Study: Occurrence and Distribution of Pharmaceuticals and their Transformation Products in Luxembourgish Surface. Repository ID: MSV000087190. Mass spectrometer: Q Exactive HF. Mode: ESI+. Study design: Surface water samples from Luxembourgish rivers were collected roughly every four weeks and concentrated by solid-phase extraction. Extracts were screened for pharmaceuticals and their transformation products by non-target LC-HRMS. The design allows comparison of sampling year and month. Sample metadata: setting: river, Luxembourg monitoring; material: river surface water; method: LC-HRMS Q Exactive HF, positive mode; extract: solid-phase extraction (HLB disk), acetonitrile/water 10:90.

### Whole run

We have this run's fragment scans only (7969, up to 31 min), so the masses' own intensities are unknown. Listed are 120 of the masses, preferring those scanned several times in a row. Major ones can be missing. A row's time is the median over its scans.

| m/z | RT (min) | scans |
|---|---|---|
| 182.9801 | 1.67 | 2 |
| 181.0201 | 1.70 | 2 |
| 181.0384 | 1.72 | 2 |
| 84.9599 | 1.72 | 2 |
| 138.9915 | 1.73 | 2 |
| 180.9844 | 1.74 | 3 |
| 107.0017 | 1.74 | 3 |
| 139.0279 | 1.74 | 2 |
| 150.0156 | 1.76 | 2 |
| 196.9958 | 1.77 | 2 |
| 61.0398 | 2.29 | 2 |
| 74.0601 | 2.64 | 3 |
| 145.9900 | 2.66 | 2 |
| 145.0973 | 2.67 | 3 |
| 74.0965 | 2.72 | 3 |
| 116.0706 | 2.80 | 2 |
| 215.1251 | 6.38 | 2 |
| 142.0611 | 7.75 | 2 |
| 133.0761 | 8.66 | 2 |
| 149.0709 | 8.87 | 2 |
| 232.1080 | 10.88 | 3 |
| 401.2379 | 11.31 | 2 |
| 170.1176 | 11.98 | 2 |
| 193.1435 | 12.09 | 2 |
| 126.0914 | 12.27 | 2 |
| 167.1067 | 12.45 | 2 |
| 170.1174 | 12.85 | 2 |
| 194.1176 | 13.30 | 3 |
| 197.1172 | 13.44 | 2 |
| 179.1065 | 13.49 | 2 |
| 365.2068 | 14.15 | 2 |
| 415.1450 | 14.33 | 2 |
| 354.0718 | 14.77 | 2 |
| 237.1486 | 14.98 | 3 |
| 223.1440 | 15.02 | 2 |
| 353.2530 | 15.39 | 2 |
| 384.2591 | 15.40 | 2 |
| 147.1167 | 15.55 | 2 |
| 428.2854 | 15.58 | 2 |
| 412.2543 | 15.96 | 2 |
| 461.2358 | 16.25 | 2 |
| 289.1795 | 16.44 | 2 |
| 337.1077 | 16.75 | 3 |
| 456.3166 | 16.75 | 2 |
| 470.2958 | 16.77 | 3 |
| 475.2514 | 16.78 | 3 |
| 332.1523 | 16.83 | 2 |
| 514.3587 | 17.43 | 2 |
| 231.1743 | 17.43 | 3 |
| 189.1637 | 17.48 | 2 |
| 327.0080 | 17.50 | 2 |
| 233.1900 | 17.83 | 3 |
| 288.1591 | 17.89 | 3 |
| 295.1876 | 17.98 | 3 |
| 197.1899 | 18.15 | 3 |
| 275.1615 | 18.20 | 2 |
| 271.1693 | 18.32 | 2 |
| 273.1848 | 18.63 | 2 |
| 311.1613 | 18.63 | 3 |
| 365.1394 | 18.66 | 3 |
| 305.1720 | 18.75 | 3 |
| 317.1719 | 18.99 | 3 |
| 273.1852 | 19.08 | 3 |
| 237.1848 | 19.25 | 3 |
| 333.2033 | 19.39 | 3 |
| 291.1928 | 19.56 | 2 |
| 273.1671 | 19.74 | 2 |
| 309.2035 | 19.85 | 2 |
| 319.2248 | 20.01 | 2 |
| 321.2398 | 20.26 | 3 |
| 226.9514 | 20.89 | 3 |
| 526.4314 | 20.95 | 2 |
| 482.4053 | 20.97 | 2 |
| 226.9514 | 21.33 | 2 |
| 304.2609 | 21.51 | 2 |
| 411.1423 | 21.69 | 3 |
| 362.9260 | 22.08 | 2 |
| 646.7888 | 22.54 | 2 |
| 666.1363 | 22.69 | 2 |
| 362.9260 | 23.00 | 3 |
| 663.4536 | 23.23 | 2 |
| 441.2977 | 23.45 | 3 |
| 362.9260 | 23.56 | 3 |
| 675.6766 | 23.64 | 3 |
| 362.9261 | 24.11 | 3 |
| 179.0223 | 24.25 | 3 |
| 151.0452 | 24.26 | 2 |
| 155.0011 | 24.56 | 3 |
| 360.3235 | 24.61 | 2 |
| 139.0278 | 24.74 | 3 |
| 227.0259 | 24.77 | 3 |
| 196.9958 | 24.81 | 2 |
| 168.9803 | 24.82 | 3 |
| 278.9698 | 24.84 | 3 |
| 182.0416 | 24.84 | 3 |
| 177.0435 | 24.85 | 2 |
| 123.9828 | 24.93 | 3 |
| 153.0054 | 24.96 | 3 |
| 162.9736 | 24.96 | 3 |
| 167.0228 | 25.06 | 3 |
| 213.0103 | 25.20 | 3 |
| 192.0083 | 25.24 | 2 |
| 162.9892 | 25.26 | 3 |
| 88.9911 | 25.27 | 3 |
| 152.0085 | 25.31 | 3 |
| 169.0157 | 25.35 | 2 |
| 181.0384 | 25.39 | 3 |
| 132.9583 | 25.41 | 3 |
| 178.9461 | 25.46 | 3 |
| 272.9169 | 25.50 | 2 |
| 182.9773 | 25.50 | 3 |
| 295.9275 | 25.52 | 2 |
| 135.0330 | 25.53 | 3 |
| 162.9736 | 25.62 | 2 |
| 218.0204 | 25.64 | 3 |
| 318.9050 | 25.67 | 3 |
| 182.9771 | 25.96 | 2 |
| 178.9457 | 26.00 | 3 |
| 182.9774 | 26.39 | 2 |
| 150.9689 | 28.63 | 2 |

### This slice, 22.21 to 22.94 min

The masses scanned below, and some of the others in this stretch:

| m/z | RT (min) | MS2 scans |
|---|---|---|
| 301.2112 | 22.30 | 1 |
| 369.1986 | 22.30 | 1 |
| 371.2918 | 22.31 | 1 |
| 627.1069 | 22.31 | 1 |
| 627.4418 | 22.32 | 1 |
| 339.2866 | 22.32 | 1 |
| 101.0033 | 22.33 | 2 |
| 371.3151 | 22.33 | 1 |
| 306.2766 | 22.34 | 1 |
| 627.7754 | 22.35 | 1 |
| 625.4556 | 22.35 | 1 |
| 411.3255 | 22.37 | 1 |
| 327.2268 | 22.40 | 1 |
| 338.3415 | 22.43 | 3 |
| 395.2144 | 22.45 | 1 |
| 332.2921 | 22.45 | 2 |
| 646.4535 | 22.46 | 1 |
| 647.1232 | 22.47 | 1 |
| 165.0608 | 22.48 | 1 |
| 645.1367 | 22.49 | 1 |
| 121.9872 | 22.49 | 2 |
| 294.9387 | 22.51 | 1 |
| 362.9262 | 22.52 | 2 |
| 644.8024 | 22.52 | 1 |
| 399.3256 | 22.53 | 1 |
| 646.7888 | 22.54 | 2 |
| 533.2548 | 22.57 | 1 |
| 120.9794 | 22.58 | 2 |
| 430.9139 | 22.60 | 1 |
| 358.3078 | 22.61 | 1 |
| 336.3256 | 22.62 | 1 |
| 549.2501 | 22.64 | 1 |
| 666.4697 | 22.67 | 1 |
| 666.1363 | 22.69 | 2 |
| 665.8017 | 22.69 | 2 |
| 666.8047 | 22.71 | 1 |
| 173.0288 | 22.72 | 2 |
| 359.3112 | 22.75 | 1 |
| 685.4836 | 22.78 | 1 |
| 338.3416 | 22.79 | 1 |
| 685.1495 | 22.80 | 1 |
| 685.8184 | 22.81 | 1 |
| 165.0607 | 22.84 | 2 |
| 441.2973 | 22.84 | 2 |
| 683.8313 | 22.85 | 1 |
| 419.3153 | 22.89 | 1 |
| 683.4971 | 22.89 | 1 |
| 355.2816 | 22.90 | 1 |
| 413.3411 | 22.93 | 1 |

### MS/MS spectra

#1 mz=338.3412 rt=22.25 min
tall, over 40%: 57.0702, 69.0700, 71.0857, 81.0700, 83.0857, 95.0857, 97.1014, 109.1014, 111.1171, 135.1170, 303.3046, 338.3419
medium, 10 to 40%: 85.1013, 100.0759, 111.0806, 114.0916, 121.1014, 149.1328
Precursor loses H2O + NH3 to 303.3046. Likely formula C22H43NO ([M+H]+, ion C22H44NO+). Likely class: Fatty Acyls.

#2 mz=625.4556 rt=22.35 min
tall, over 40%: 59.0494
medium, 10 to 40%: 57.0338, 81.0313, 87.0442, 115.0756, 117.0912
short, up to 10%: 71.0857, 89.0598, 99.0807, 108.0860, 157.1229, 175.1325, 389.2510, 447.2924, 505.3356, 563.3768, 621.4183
Low-mass fragments fit 117.0912 C6H13O2+, 115.0756 C6H11O2+, 87.0442 C4H7O2+, 59.0494 C3H7O+, 57.0338 C3H5O+.

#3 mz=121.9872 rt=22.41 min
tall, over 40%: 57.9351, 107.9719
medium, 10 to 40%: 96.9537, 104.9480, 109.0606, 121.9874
Reads as inorganic or metal-containing ion.

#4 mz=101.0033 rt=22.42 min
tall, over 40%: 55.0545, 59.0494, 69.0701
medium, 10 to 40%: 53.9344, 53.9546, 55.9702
Ion formula C2H6NaOS+; adduct and structure open. This ion alone may not settle the call.

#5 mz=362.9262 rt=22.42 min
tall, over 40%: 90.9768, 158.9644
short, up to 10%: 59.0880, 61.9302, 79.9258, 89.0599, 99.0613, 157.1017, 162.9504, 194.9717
Reads as salt cluster ion.

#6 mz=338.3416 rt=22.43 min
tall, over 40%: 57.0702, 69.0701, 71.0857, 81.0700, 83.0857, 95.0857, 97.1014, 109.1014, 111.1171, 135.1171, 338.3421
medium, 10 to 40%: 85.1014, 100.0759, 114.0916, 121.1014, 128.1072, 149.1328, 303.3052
Precursor loses H2O + NH3 to 303.3052. Fragment formulas: 97.1014 C7H13+, 95.0857 C7H11+, 83.0857 C6H11+, 69.0701 C5H9+. Likely formula C22H43NO ([M+H]+, ion C22H44NO+). Likely class: Fatty Acyls.

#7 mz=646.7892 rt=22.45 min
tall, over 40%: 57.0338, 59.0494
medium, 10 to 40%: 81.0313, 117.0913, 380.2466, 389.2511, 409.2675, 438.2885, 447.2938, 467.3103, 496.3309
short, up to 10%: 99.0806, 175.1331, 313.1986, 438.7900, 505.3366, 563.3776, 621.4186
Low-mass fragments fit 117.0913 C6H13O2+, 99.0806 C6H11O+, 59.0494 C3H7O+, 57.0338 C3H5O+.

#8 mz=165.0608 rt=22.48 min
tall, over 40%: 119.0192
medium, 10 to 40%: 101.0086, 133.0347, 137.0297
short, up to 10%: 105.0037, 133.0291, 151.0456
Probably not a sample metabolite as such: magnesium adduct ion, MgC4H13O5+.

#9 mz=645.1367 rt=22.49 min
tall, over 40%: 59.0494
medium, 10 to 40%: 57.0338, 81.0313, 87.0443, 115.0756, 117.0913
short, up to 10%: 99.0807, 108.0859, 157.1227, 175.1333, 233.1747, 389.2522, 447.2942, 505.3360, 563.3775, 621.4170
Low-mass fragments fit 117.0913 C6H13O2+, 115.0756 C6H11O2+, 87.0443 C4H7O2+, 59.0494 C3H7O+, 57.0338 C3H5O+. Tentative formulas, best first: C35H26NaO11+ 0.25.

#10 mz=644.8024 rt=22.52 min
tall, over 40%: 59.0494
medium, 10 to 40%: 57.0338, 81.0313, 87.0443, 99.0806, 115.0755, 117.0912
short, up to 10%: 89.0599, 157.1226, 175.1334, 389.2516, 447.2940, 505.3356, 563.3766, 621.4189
Low-mass fragments fit 117.0912 C6H13O2+, 115.0755 C6H11O2+, 87.0443 C4H7O2+, 59.0494 C3H7O+, 57.0338 C3H5O+.

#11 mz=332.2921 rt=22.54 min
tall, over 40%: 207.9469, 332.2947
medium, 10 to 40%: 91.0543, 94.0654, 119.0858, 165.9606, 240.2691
Ion formula C20H39NNaO+; adduct and structure open. This ion alone may not settle the call.

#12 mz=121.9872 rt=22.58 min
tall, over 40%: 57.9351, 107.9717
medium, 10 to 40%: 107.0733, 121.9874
Reads as inorganic or metal-containing ion.

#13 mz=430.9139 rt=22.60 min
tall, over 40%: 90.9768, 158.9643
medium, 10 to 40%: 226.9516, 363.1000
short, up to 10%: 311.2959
Reads as salt cluster ion.

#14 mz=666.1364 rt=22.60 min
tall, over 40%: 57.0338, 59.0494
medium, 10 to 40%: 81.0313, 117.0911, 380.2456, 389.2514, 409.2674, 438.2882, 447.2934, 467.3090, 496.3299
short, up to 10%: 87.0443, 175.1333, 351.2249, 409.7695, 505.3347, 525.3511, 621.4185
Low-mass fragments fit 117.0911 C6H13O2+, 87.0443 C4H7O2+, 59.0494 C3H7O+, 57.0338 C3H5O+.

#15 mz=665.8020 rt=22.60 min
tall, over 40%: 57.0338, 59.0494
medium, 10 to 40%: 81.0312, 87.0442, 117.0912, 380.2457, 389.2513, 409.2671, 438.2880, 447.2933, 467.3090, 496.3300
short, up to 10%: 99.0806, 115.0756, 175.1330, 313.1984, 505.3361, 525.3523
Low-mass fragments fit 117.0912 C6H13O2+, 99.0806 C6H11O+, 87.0442 C4H7O2+, 59.0494 C3H7O+, 57.0338 C3H5O+.

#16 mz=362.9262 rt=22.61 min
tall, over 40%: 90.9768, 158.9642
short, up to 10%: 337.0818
Reads as salt cluster ion.

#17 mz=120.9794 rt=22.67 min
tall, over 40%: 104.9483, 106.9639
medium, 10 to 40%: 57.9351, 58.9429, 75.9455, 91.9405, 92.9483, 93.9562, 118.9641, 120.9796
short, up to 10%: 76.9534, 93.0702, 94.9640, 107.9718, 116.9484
Reads as inorganic or metal-containing ion.

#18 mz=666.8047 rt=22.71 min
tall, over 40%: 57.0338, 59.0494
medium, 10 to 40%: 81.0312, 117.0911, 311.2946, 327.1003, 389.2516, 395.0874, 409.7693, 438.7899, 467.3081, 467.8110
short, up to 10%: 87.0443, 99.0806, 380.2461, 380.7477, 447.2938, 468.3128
Low-mass fragments fit 117.0911 C6H13O2+, 99.0806 C6H11O+, 87.0443 C4H7O2+, 59.0494 C3H7O+, 57.0338 C3H5O+.

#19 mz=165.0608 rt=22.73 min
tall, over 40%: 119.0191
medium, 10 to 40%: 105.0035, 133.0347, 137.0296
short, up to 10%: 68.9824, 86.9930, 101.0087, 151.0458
Probably not a sample metabolite as such: magnesium adduct ion, MgC4H13O5+.

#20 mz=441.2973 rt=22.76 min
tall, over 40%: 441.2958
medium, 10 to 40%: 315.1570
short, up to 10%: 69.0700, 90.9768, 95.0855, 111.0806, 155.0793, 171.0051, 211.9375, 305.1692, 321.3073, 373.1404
Fragment formulas: 315.1570 C17H24NaO4+, 95.0855 C7H11+, 69.0700 C5H9+. [M+Na]+ of C26H42O4; a weak lead is Diisononyl phthalate, CC(C)CCCCCCOC(=O)c1ccccc1C(=O)OCCCCCCC(C)C or something close to it. Likely class: Benzene and substituted derivatives.

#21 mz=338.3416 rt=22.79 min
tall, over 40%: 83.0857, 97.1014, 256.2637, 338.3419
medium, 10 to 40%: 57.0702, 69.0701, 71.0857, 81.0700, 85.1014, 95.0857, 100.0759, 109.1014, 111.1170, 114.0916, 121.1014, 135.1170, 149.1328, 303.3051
Precursor loses H2O + NH3 to 303.3051. Assigned ions: 256.2637 C16H34NO+, 97.1014 C7H13+, 83.0857 C6H11+. Likely formula C22H43NO ([M+H]+, ion C22H44NO+).

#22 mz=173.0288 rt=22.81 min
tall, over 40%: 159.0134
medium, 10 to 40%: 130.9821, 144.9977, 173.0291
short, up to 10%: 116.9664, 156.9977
Precursor loses C2H4 to 144.9977, C3H6 to 130.9821.

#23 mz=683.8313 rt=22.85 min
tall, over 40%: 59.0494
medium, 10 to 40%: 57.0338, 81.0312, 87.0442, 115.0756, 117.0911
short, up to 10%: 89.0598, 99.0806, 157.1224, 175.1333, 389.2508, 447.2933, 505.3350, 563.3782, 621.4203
Low-mass fragments fit 117.0911 C6H13O2+, 115.0756 C6H11O2+, 87.0442 C4H7O2+, 59.0494 C3H7O+, 57.0338 C3H5O+.

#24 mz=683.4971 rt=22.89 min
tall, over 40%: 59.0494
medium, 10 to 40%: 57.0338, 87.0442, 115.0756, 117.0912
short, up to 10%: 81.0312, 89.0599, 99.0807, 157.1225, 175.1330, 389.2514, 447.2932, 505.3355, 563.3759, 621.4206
Low-mass fragments fit 117.0912 C6H13O2+, 115.0756 C6H11O2+, 87.0442 C4H7O2+, 59.0494 C3H7O+, 57.0338 C3H5O+.

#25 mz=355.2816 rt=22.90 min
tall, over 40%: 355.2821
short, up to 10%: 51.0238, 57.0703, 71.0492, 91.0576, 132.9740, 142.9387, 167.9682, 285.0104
Low-mass fragments fit 71.0492 C4H7O+, 57.0703 C4H9+.

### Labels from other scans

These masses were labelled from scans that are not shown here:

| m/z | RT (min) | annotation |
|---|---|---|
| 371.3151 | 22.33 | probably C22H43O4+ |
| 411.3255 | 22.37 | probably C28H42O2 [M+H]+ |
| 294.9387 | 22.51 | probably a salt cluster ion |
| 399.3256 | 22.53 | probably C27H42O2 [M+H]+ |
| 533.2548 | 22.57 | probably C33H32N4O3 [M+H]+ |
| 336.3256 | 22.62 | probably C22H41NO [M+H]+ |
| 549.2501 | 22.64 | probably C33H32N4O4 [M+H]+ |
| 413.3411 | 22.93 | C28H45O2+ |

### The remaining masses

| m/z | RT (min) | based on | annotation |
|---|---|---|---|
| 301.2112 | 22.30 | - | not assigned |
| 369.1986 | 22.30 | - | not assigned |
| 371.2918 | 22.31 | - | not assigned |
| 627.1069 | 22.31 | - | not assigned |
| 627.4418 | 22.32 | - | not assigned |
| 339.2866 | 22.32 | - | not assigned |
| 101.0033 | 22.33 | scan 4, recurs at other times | probably C2H6NaOS+ (perhaps background, or a peak's tail) |
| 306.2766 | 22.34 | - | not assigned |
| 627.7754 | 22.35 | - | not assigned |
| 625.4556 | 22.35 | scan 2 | not assigned |
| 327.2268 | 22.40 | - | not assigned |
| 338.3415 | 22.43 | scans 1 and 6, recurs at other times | probably C22H43NO [M+H]+ (perhaps background, or a peak's tail) |
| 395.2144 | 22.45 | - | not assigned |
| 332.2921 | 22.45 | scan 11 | probably C20H39NNaO+ |
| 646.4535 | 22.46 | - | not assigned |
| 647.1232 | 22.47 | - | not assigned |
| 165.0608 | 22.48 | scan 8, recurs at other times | probably a magnesium adduct ion (perhaps background, or a peak's tail) |
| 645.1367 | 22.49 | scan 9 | not assigned |
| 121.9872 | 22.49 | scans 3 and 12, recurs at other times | probably an inorganic or metal-containing ion (perhaps background, or a peak's tail) |
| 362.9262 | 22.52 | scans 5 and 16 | probably a salt cluster ion |
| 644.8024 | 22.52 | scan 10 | not assigned |
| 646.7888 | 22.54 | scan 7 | not assigned |
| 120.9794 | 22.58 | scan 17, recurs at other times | probably an inorganic or metal-containing ion (perhaps background, or a peak's tail) |
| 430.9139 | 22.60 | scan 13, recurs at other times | probably a salt cluster ion (perhaps background, or a peak's tail) |
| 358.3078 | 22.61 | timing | probably [M+Na]+ of the molecule that gives 336.3256 (C22H41NO) |
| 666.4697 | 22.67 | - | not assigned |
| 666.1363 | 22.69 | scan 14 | not assigned |
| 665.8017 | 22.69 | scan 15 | not assigned |
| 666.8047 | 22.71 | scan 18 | not assigned |
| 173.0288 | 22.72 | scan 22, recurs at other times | not assigned (perhaps background, or a peak's tail) |
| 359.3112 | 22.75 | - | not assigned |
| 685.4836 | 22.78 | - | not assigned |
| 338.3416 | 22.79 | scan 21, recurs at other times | probably C22H43NO [M+H]+ (perhaps background, or a peak's tail) |
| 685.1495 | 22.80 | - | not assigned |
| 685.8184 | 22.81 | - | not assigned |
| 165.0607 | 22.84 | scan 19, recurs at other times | probably a magnesium adduct ion (perhaps background, or a peak's tail) |
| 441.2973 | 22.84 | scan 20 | tentatively Diisononyl phthalate or an isomer, C26H42O4 [M+Na]+, usually a lab contaminant |
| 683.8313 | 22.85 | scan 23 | not assigned |
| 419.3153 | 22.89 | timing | probably [M+H]+ of the molecule that gives 441.2973 (tentatively Diisononyl phthalate or an isomer), usually a lab contaminant |
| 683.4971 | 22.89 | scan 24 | not assigned |
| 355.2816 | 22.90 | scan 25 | not assigned |

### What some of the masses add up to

- At 22.62 min, 2 masses probably come from one molecule, C22H41NO: 336.3256 [M+H]+ and 358.3078 [M+Na]+.
- At 22.84 min, 2 masses probably come from one molecule, tentatively Diisononyl phthalate or an isomer (C26H42O4), usually a lab contaminant: 441.2973 [M+Na]+ and 419.3153 [M+H]+.